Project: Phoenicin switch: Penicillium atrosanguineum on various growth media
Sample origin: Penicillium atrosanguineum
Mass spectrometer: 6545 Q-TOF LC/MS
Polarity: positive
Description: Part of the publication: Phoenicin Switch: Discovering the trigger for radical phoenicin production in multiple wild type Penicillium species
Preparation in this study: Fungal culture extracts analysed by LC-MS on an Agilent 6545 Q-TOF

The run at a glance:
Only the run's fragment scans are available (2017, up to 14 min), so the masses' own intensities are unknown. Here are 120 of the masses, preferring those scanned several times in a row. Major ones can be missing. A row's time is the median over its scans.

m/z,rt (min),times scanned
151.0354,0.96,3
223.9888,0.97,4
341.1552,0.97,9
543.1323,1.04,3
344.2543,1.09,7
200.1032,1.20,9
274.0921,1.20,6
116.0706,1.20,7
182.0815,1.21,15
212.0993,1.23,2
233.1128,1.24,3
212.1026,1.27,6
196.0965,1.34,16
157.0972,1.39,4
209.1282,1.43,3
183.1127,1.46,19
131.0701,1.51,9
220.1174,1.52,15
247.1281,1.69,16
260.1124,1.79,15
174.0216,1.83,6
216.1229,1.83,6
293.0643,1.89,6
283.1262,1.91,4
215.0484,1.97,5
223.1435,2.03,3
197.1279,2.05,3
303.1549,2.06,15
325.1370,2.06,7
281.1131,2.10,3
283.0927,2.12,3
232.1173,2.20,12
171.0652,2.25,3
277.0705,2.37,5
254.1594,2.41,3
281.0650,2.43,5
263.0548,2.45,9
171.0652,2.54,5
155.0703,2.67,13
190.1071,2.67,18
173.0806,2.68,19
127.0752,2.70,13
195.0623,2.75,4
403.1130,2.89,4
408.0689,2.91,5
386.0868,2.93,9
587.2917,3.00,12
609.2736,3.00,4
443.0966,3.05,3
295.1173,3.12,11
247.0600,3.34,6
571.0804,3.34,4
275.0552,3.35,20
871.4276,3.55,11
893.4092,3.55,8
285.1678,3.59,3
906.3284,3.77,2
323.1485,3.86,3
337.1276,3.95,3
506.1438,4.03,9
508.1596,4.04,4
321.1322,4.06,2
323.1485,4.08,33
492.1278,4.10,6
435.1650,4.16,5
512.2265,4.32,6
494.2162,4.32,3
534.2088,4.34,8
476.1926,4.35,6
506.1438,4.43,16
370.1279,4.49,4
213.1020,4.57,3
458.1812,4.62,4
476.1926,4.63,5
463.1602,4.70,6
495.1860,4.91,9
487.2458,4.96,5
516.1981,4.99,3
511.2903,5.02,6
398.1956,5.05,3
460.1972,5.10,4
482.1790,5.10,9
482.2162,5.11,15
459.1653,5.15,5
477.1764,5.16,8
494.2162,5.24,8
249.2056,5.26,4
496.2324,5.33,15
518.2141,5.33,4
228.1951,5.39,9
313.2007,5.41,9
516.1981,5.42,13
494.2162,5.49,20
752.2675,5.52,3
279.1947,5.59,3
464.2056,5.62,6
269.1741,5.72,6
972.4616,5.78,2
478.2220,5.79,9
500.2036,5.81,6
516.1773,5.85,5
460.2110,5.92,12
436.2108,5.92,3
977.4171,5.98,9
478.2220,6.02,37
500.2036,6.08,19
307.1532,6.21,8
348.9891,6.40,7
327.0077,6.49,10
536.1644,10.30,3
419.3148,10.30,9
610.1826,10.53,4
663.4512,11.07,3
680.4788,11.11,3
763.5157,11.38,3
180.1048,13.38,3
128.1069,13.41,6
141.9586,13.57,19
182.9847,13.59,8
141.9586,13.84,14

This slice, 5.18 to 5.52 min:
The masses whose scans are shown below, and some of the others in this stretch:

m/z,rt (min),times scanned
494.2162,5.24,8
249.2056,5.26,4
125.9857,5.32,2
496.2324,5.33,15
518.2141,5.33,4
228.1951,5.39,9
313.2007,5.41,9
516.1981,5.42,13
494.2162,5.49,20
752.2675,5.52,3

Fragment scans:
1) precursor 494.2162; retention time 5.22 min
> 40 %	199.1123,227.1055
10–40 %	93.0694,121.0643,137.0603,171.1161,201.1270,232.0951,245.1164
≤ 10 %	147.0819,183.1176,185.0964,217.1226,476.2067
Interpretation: Ion formula C28H32NO7+; adduct and structure open. Confidence 0.91.
Fragment ions: 93.0694 C7H9+; 121.0643 C8H9O+; 137.0603 C8H9O2+; 171.1161 C13H15+; 183.1176 C14H15+; 185.0964 C13H13O+; 199.1123 C14H15O+; 201.1270 C14H17O+; 217.1226 C14H17O2+; 227.1055 C15H15O2+; 232.0951 C13H14NO3+; 245.1164 C15H17O3+; 476.2067 C28H30NO6+ (H2O lost)

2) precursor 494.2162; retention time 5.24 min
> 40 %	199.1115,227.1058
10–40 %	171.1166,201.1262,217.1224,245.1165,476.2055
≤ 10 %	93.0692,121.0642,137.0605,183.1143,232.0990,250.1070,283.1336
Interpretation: Ion formula C28H32NO7+; adduct and structure open. Confidence 0.91.
Fragment ions: 93.0692 C7H9+; 121.0642 C8H9O+; 137.0605 C8H9O2+; 171.1166 C13H15+; 199.1115 C14H15O+; 201.1262 C14H17O+; 217.1224 C14H17O2+; 227.1058 C15H15O2+; 245.1165 C15H17O3+; 250.1070 C13H16NO4+; 283.1336 C18H19O3+; 476.2055 C28H30NO6+ (H2O lost)

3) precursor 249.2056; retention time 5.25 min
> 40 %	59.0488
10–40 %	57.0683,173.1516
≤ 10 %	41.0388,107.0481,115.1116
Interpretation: Likely formula C13H28O4 ([M+H]+, ion C13H29O4+). Confidence 0.99. Class: Organooxygen compounds.
Ranked candidates for C13H28O4 [M+H]+: Tri(propylene glycol) butyl ether, CCCCOCC(C)OCC(C)OCC(C)O 0.11; 2-[2-(2-butoxypropoxy)propoxy]propan-1-ol, CCCCOC(C)COC(C)COC(C)CO 0.04; 3-[3-(3-butoxypropoxy)propoxy]propan-1-ol, CCCCOCCCOCCCOCCCO 0.03; something else 0.82
Fragment ions: 59.0488 C3H7O+; 115.1116 C7H15O+

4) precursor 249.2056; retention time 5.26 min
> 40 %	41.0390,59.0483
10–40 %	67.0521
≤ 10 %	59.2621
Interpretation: Likely formula C13H28O4 ([M+H]+, ion C13H29O4+). Confidence 0.79. Class: Organooxygen compounds. This scan alone may not settle the call.
Ranked candidates for C13H28O4 [M+H]+: Tri(propylene glycol) butyl ether, CCCCOCC(C)OCC(C)OCC(C)O 0.10; Tripropylene glycol butyl ether, CCCCOC(CC)OC(C)COC(O)CC 0.05; something else 0.85
Fragment ions: 41.0390 C3H5+; 59.0483 C3H7O+

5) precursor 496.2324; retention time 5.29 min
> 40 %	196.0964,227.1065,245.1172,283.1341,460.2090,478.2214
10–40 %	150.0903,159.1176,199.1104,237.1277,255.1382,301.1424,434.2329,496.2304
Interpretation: Ion formula C28H34NO7+; adduct and structure open. Confidence 0.92.
Fragment ions: 150.0903 C9H12NO+; 159.1176 C12H15+; 196.0964 C10H14NO3+; 199.1104 C14H15O+; 227.1065 C15H15O2+; 237.1277 C17H17O+; 245.1172 C15H17O3+; 255.1382 C17H19O2+; 283.1341 C18H19O3+; 301.1424 C18H21O4+; 434.2329 C27H32NO4+ (CH2O3 lost); 460.2090 C28H30NO5+ (2 H2O lost); 478.2214 C28H32NO6+ (H2O lost); 496.2304 precursor

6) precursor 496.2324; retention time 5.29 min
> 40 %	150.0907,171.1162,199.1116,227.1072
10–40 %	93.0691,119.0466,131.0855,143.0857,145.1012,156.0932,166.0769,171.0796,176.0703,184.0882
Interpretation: Ion formula C28H34NO7+; adduct and structure open. Confidence 0.91.
Fragment ions: 93.0691 C7H9+; 131.0855 C10H11+; 143.0857 C11H11+; 145.1012 C11H13+; 150.0907 C9H12NO+; 156.0932 C12H12+•; 166.0769 C13H10+•; 171.0796 C12H11O+; 171.1162 C13H15+; 176.0703 C10H10NO2+; 184.0882 C13H12O+•; 199.1116 C14H15O+; 227.1072 C15H15O2+

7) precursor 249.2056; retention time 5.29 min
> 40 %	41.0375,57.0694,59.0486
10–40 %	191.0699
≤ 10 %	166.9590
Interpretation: Tentative composition C13H29O4+. Confidence 0.77.
Fragment ions: 41.0375 C3H5+; 57.0694 C4H9+; 59.0486 C3H7O+

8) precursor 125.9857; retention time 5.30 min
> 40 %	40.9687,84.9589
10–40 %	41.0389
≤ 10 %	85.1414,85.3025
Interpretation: Reads as inorganic or metal-containing ion. This scan alone may not settle the call. Confidence 0.64.

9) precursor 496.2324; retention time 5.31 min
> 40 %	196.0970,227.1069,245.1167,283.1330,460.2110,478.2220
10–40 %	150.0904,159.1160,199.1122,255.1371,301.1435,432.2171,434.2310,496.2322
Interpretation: Ion formula C28H34NO7+; adduct and structure open. Confidence 0.92.
Fragment ions: 150.0904 C9H12NO+; 159.1160 C12H15+; 196.0970 C10H14NO3+; 199.1122 C14H15O+; 227.1069 C15H15O2+; 245.1167 C15H17O3+; 255.1371 C17H19O2+; 283.1330 C18H19O3+; 301.1435 C18H21O4+; 432.2171 C27H30NO4+ (CH2O2 + H2O lost); 434.2310 C27H32NO4+ (CH2O3 lost); 460.2110 C28H30NO5+ (2 H2O lost); 478.2220 C28H32NO6+ (H2O lost); 496.2322 precursor

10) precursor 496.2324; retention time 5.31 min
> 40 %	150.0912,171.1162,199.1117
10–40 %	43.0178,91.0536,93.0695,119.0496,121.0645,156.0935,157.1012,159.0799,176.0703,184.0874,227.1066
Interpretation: Ion formula C28H34NO7+; adduct and structure open. Confidence 0.91.
Fragment ions: 43.0178 C2H3O+; 91.0536 C7H7+; 93.0695 C7H9+; 119.0496 C8H7O+; 121.0645 C8H9O+; 150.0912 C9H12NO+; 156.0935 C12H12+•; 157.1012 C12H13+; 159.0799 C11H11O+; 171.1162 C13H15+; 176.0703 C10H10NO2+; 184.0874 C13H12O+•; 199.1117 C14H15O+; 227.1066 C15H15O2+

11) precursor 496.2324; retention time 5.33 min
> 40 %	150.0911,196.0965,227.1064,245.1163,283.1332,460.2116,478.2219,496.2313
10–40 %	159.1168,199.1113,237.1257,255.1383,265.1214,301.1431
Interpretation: Ion formula C28H34NO7+; adduct and structure open. Confidence 0.92.
Fragment ions: 150.0911 C9H12NO+; 159.1168 C12H15+; 196.0965 C10H14NO3+; 199.1113 C14H15O+; 227.1064 C15H15O2+; 237.1257 C17H17O+; 245.1163 C15H17O3+; 255.1383 C17H19O2+; 265.1214 C18H17O2+; 283.1332 C18H19O3+; 301.1431 C18H21O4+; 460.2116 C28H30NO5+ (2 H2O lost); 478.2219 C28H32NO6+ (H2O lost); 496.2313 precursor

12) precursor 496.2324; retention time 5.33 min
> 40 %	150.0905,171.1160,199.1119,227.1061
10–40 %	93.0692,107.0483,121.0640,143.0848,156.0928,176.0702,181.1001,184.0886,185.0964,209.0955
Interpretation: Ion formula C28H34NO7+; adduct and structure open. Confidence 0.91.
Fragment ions: 93.0692 C7H9+; 107.0483 C7H7O+; 121.0640 C8H9O+; 143.0848 C11H11+; 150.0905 C9H12NO+; 156.0928 C12H12+•; 171.1160 C13H15+; 176.0702 C10H10NO2+; 181.1001 C14H13+; 184.0886 C13H12O+•; 185.0964 C13H13O+; 199.1119 C14H15O+; 209.0955 C15H13O+; 227.1061 C15H15O2+

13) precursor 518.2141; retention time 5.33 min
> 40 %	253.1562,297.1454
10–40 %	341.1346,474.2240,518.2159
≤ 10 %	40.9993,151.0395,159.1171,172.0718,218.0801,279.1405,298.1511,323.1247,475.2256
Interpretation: Tentative composition C28H33NNaO7+. Confidence 0.62.
Fragment ions: 159.1171 C12H15+; 172.0718 C9H11NNaO+; 218.0801 C12H12NO3+; 253.1562 C16H22NaO+; 297.1454 C17H22NaO3+; 323.1247 C18H20NaO4+; 341.1346 C18H22NaO5+; 474.2240 C27H33NNaO5+ (CO2 lost); 518.2159 precursor

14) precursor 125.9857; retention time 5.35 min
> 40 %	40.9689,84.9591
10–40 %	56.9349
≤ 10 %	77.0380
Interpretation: Reads as inorganic or metal-containing ion. Confidence 0.80.

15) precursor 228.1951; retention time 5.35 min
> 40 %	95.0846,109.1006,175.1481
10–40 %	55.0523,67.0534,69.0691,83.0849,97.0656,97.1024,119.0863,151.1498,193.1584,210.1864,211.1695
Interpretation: Ion formula C13H26NO2+; adduct and structure open. Confidence 1.00. Class: Fatty Acyls.
Fragment ions: 67.0534 C5H7+; 69.0691 C5H9+; 83.0849 C6H11+; 95.0846 C7H11+; 97.0656 C6H9O+; 109.1006 C8H13+; 119.0863 C9H11+; 175.1481 C13H19+ (2 H2O + NH3 lost); 193.1584 C13H21O+ (H2O + NH3 lost); 211.1695 C13H23O2+ (NH3 lost)

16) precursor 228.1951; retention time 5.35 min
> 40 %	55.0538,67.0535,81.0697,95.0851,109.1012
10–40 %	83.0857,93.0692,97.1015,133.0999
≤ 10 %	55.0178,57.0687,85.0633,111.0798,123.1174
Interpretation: Ion formula C13H26NO2+; adduct and structure open. Confidence 1.00.
Fragment ions: 55.0178 C3H3O+; 55.0538 C4H7+; 57.0687 C4H9+; 67.0535 C5H7+; 81.0697 C6H9+; 83.0857 C6H11+; 93.0692 C7H9+; 95.0851 C7H11+; 97.1015 C7H13+; 109.1012 C8H13+; 111.0798 C7H11O+; 123.1174 C9H15+; 133.0999 C10H13+

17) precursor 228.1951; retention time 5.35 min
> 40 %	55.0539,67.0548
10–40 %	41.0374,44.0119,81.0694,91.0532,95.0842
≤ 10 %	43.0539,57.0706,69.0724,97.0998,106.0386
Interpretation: Likely formula C13H25NO2 ([M+H]+, ion C13H26NO2+). Confidence 0.96.
Ranked candidates for C13H25NO2 [M+H]+: 13-oxotridecanamide, NC(=O)CCCCCCCCCCCC=O 0.14; 12-oxotridecanamide, CC(=O)CCCCCCCCCCC(N)=O 0.06; something else 0.80
Fragment ions: 41.0374 C3H5+; 43.0539 C3H7+; 44.0119 CH2NO+; 55.0539 C4H7+; 57.0706 C4H9+; 67.0548 C5H7+; 81.0694 C6H9+; 91.0532 C7H7+

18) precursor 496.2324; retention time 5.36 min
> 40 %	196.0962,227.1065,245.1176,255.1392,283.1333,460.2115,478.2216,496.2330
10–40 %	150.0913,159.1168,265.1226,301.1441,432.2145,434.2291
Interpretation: Ion formula C28H34NO7+; adduct and structure open. Confidence 0.92.
Fragment ions: 150.0913 C9H12NO+; 159.1168 C12H15+; 196.0962 C10H14NO3+; 227.1065 C15H15O2+; 245.1176 C15H17O3+; 255.1392 C17H19O2+; 265.1226 C18H17O2+; 283.1333 C18H19O3+; 301.1441 C18H21O4+; 432.2145 C27H30NO4+ (CH2O2 + H2O lost); 460.2115 C28H30NO5+ (2 H2O lost); 478.2216 C28H32NO6+ (H2O lost); 496.2330 precursor

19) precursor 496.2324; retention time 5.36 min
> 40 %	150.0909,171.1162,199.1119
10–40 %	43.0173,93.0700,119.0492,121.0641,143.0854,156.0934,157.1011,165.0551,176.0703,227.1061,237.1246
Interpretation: Ion formula C28H34NO7+; adduct and structure open. Confidence 0.91.
Fragment ions: 43.0173 C2H3O+; 93.0700 C7H9+; 119.0492 C8H7O+; 121.0641 C8H9O+; 143.0854 C11H11+; 150.0909 C9H12NO+; 156.0934 C12H12+•; 157.1011 C12H13+; 165.0551 C9H9O3+; 171.1162 C13H15+; 176.0703 C10H10NO2+; 199.1119 C14H15O+; 227.1061 C15H15O2+

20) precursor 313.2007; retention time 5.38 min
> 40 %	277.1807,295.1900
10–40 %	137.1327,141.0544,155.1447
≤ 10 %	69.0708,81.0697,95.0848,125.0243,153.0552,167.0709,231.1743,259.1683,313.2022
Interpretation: Ion formula C17H29O5+; adduct and structure open. Confidence 0.97. Class: Fatty Acyls.
Fragment ions: 81.0697 C6H9+; 95.0848 C7H11+; 137.1327 C10H17+; 141.0544 C7H9O3+; 153.0552 C8H9O3+; 167.0709 C9H11O3+; 231.1743 C16H23O+; 259.1683 C17H23O2+ (3 H2O lost); 277.1807 C17H25O3+ (2 H2O lost); 295.1900 C17H27O4+ (H2O lost); 313.2022 precursor

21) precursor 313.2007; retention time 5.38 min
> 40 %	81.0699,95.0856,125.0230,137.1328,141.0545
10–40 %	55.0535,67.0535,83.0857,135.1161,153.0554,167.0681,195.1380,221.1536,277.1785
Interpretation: Likely formula C17H28O5 ([M+H]+, ion C17H29O5+). Confidence 0.81.
Fragment ions: 55.0535 C4H7+; 67.0535 C5H7+; 81.0699 C6H9+; 83.0857 C6H11+; 95.0856 C7H11+; 125.0230 C6H5O3+; 135.1161 C10H15+; 137.1328 C10H17+; 141.0545 C7H9O3+; 153.0554 C8H9O3+; 195.1380 C12H19O2+; 221.1536 C14H21O2+ (C3H8O3 lost); 277.1785 C17H25O3+ (2 H2O lost)

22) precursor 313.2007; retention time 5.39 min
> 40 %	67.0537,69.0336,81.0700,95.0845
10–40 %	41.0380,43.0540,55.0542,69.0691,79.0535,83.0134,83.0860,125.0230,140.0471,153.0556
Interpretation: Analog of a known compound (Cc1c(O)cc(CC(O)C(C)C(O)C(C)C)oc1=O); mass difference +42.0470, +C3H6. Ion C17H29O5+, neutral C17H28O5. Treat the relationship as a lead only.
Fragment ions: 41.0380 C3H5+; 43.0540 C3H7+; 55.0542 C4H7+; 67.0537 C5H7+; 69.0336 C4H5O+; 69.0691 C5H9+; 79.0535 C6H7+; 81.0700 C6H9+; 83.0134 C4H3O2+; 83.0860 C6H11+; 95.0845 C7H11+; 125.0230 C6H5O3+; 140.0471 C7H8O3+•

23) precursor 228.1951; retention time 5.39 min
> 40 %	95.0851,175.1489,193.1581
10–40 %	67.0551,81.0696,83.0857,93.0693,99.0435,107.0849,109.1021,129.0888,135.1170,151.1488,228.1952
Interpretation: Ion formula C13H26NO2+; adduct and structure open. Confidence 1.00.
Fragment ions: 67.0551 C5H7+; 81.0696 C6H9+; 83.0857 C6H11+; 93.0693 C7H9+; 95.0851 C7H11+; 99.0435 C5H7O2+; 107.0849 C8H11+; 109.1021 C8H13+; 135.1170 C10H15+; 151.1488 C11H19+ (C2H7NO2 lost); 175.1489 C13H19+ (2 H2O + NH3 lost); 193.1581 C13H21O+ (H2O + NH3 lost); 228.1952 precursor

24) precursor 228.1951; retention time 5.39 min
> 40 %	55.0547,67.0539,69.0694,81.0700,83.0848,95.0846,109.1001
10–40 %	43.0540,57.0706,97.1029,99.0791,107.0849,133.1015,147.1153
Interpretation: Ion formula C13H26NO2+; adduct and structure open. Confidence 1.00.
Fragment ions: 43.0540 C3H7+; 55.0547 C4H7+; 57.0706 C4H9+; 67.0539 C5H7+; 69.0694 C5H9+; 81.0700 C6H9+; 83.0848 C6H11+; 95.0846 C7H11+; 107.0849 C8H11+; 109.1001 C8H13+; 133.1015 C10H13+

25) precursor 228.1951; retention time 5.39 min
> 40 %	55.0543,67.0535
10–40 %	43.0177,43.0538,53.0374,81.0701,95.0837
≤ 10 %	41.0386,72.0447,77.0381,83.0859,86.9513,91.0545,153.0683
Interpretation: Ion formula C13H26NO2+; adduct and structure open. Confidence 0.99.
Fragment ions: 41.0386 C3H5+; 43.0177 C2H3O+; 43.0538 C3H7+; 53.0374 C4H5+; 55.0543 C4H7+; 67.0535 C5H7+; 77.0381 C6H5+; 81.0701 C6H9+; 83.0859 C6H11+; 91.0545 C7H7+

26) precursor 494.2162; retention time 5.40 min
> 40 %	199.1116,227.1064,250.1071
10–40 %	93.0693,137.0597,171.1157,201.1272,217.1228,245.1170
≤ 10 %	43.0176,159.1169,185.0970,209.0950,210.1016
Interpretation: Ion formula C28H32NO7+; adduct and structure open. Confidence 0.91.
Fragment ions: 43.0176 C2H3O+; 93.0693 C7H9+; 137.0597 C8H9O2+; 159.1169 C12H15+; 171.1157 C13H15+; 185.0970 C13H13O+; 199.1116 C14H15O+; 201.1272 C14H17O+; 209.0950 C15H13O+; 217.1228 C14H17O2+; 227.1064 C15H15O2+; 245.1170 C15H17O3+; 250.1071 C13H16NO4+

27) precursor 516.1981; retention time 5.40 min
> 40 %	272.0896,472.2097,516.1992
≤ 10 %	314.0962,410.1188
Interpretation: Likely formula C28H31NO7 ([M+Na]+, ion C28H31NNaO7+). Confidence 0.86.
Fragment ions: 472.2097 C27H31NNaO5+ (CO2 lost); 516.1992 precursor

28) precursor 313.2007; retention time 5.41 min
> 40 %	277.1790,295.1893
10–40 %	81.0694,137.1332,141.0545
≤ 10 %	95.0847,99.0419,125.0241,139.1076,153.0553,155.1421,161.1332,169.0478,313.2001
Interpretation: Likely formula C17H28O5 ([M+H]+, ion C17H29O5+). Confidence 0.97. Class: Fatty Acyls.
Ranked candidates for C17H28O5 [M+H]+: CCCCCCCC(O)CC(O)Cc1cc(O)c(C)c(=O)o1 0.18; something else 0.82
Fragment ions: 81.0694 C6H9+; 95.0847 C7H11+; 137.1332 C10H17+; 141.0545 C7H9O3+; 153.0553 C8H9O3+; 155.1421 C10H19O+; 161.1332 C12H17+; 277.1790 C17H25O3+ (2 H2O lost); 295.1893 C17H27O4+ (H2O lost); 313.2001 precursor

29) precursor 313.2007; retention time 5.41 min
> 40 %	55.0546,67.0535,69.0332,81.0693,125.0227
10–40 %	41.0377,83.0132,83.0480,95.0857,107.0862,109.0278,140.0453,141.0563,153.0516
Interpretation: Level 3: related to the [M+H]+ ion of a known compound, Cc1c(O)cc(CC(O)C(C)C(O)C(C)C)oc1=O, with +C3H6 (+42.0470 Da). Formula C17H28O5, [M+H]+. The link is tentative.
Fragment ions: 41.0377 C3H5+; 55.0546 C4H7+; 67.0535 C5H7+; 69.0332 C4H5O+; 81.0693 C6H9+; 83.0132 C4H3O2+; 83.0480 C5H7O+; 95.0857 C7H11+; 107.0862 C8H11+; 125.0227 C6H5O3+

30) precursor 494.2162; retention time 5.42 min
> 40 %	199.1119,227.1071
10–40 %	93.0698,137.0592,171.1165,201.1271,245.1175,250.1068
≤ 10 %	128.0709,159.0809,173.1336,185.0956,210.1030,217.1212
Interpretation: Appears at about the same time as scan 27, and together they fit one molecule, C28H31NO7, as [M+Na]+ there and [M+H]+ here. That would make the ion C28H32NO7+.
Fragment ions: 93.0698 C7H9+; 128.0709 C6H10NO2+; 137.0592 C8H9O2+; 159.0809 C11H11O+; 171.1165 C13H15+; 185.0956 C13H13O+; 199.1119 C14H15O+; 201.1271 C14H17O+; 217.1212 C14H17O2+; 227.1071 C15H15O2+; 245.1175 C15H17O3+; 250.1068 C13H16NO4+

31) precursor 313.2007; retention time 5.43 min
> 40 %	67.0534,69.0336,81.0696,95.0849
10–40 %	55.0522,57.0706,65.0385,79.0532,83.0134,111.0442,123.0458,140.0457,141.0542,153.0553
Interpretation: Likely formula C17H28O5 ([M+H]+, ion C17H29O5+). Confidence 0.93.
Fragment ions: 57.0706 C4H9+; 65.0385 C5H5+; 67.0534 C5H7+; 69.0336 C4H5O+; 79.0532 C6H7+; 81.0696 C6H9+; 83.0134 C4H3O2+; 95.0849 C7H11+; 111.0442 C6H7O2+; 140.0457 C7H8O3+•; 141.0542 C7H9O3+; 153.0553 C8H9O3+

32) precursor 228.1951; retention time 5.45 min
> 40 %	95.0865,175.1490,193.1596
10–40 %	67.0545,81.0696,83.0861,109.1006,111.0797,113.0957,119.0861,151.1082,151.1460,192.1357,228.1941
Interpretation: Ion formula C13H26NO2+; adduct and structure open. Confidence 1.00. Class: Fatty Acyls.
Fragment ions: 67.0545 C5H7+; 81.0696 C6H9+; 83.0861 C6H11+; 109.1006 C8H13+; 111.0797 C7H11O+; 113.0957 C7H13O+; 119.0861 C9H11+; 175.1490 C13H19+ (2 H2O + NH3 lost); 193.1596 C13H21O+ (H2O + NH3 lost); 228.1941 precursor

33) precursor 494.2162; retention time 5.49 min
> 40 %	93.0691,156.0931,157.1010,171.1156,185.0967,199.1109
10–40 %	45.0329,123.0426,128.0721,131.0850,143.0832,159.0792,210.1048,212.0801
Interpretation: Appears at about the same time as scan 27, and the two masses fit one molecule, C28H31NO7, as [M+Na]+ there and [M+H]+ here. So this ion is probably C28H32NO7+.
Fragment ions: 45.0329 C2H5O+; 93.0691 C7H9+; 131.0850 C10H11+; 156.0931 C12H12+•; 157.1010 C12H13+; 159.0792 C11H11O+; 171.1156 C13H15+; 185.0967 C13H13O+; 199.1109 C14H15O+; 210.1048 C15H14O+•

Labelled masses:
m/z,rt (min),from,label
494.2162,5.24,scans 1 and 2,C28H32NO7+
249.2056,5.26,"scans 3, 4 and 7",probably C13H28O4 [M+H]+
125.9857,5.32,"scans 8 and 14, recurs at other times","probably an inorganic or metal-containing ion (perhaps background, or a peak's tail)"
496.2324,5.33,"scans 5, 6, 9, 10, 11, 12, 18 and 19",C28H34NO7+
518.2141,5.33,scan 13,tentatively C28H33NNaO7+
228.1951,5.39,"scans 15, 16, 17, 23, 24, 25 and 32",probably C13H25NO2 [M+H]+
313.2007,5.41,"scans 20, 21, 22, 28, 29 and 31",probably C17H28O5 [M+H]+
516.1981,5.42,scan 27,probably C28H31NO7 [M+Na]+
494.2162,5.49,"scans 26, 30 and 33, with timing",probably [M+H]+ of the molecule that gives 516.1981 (C28H31NO7)
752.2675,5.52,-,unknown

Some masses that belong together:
- At 5.42 min, 2 masses probably come from one molecule, C28H31NO7: 516.1981 [M+Na]+ and 494.2162 [M+H]+.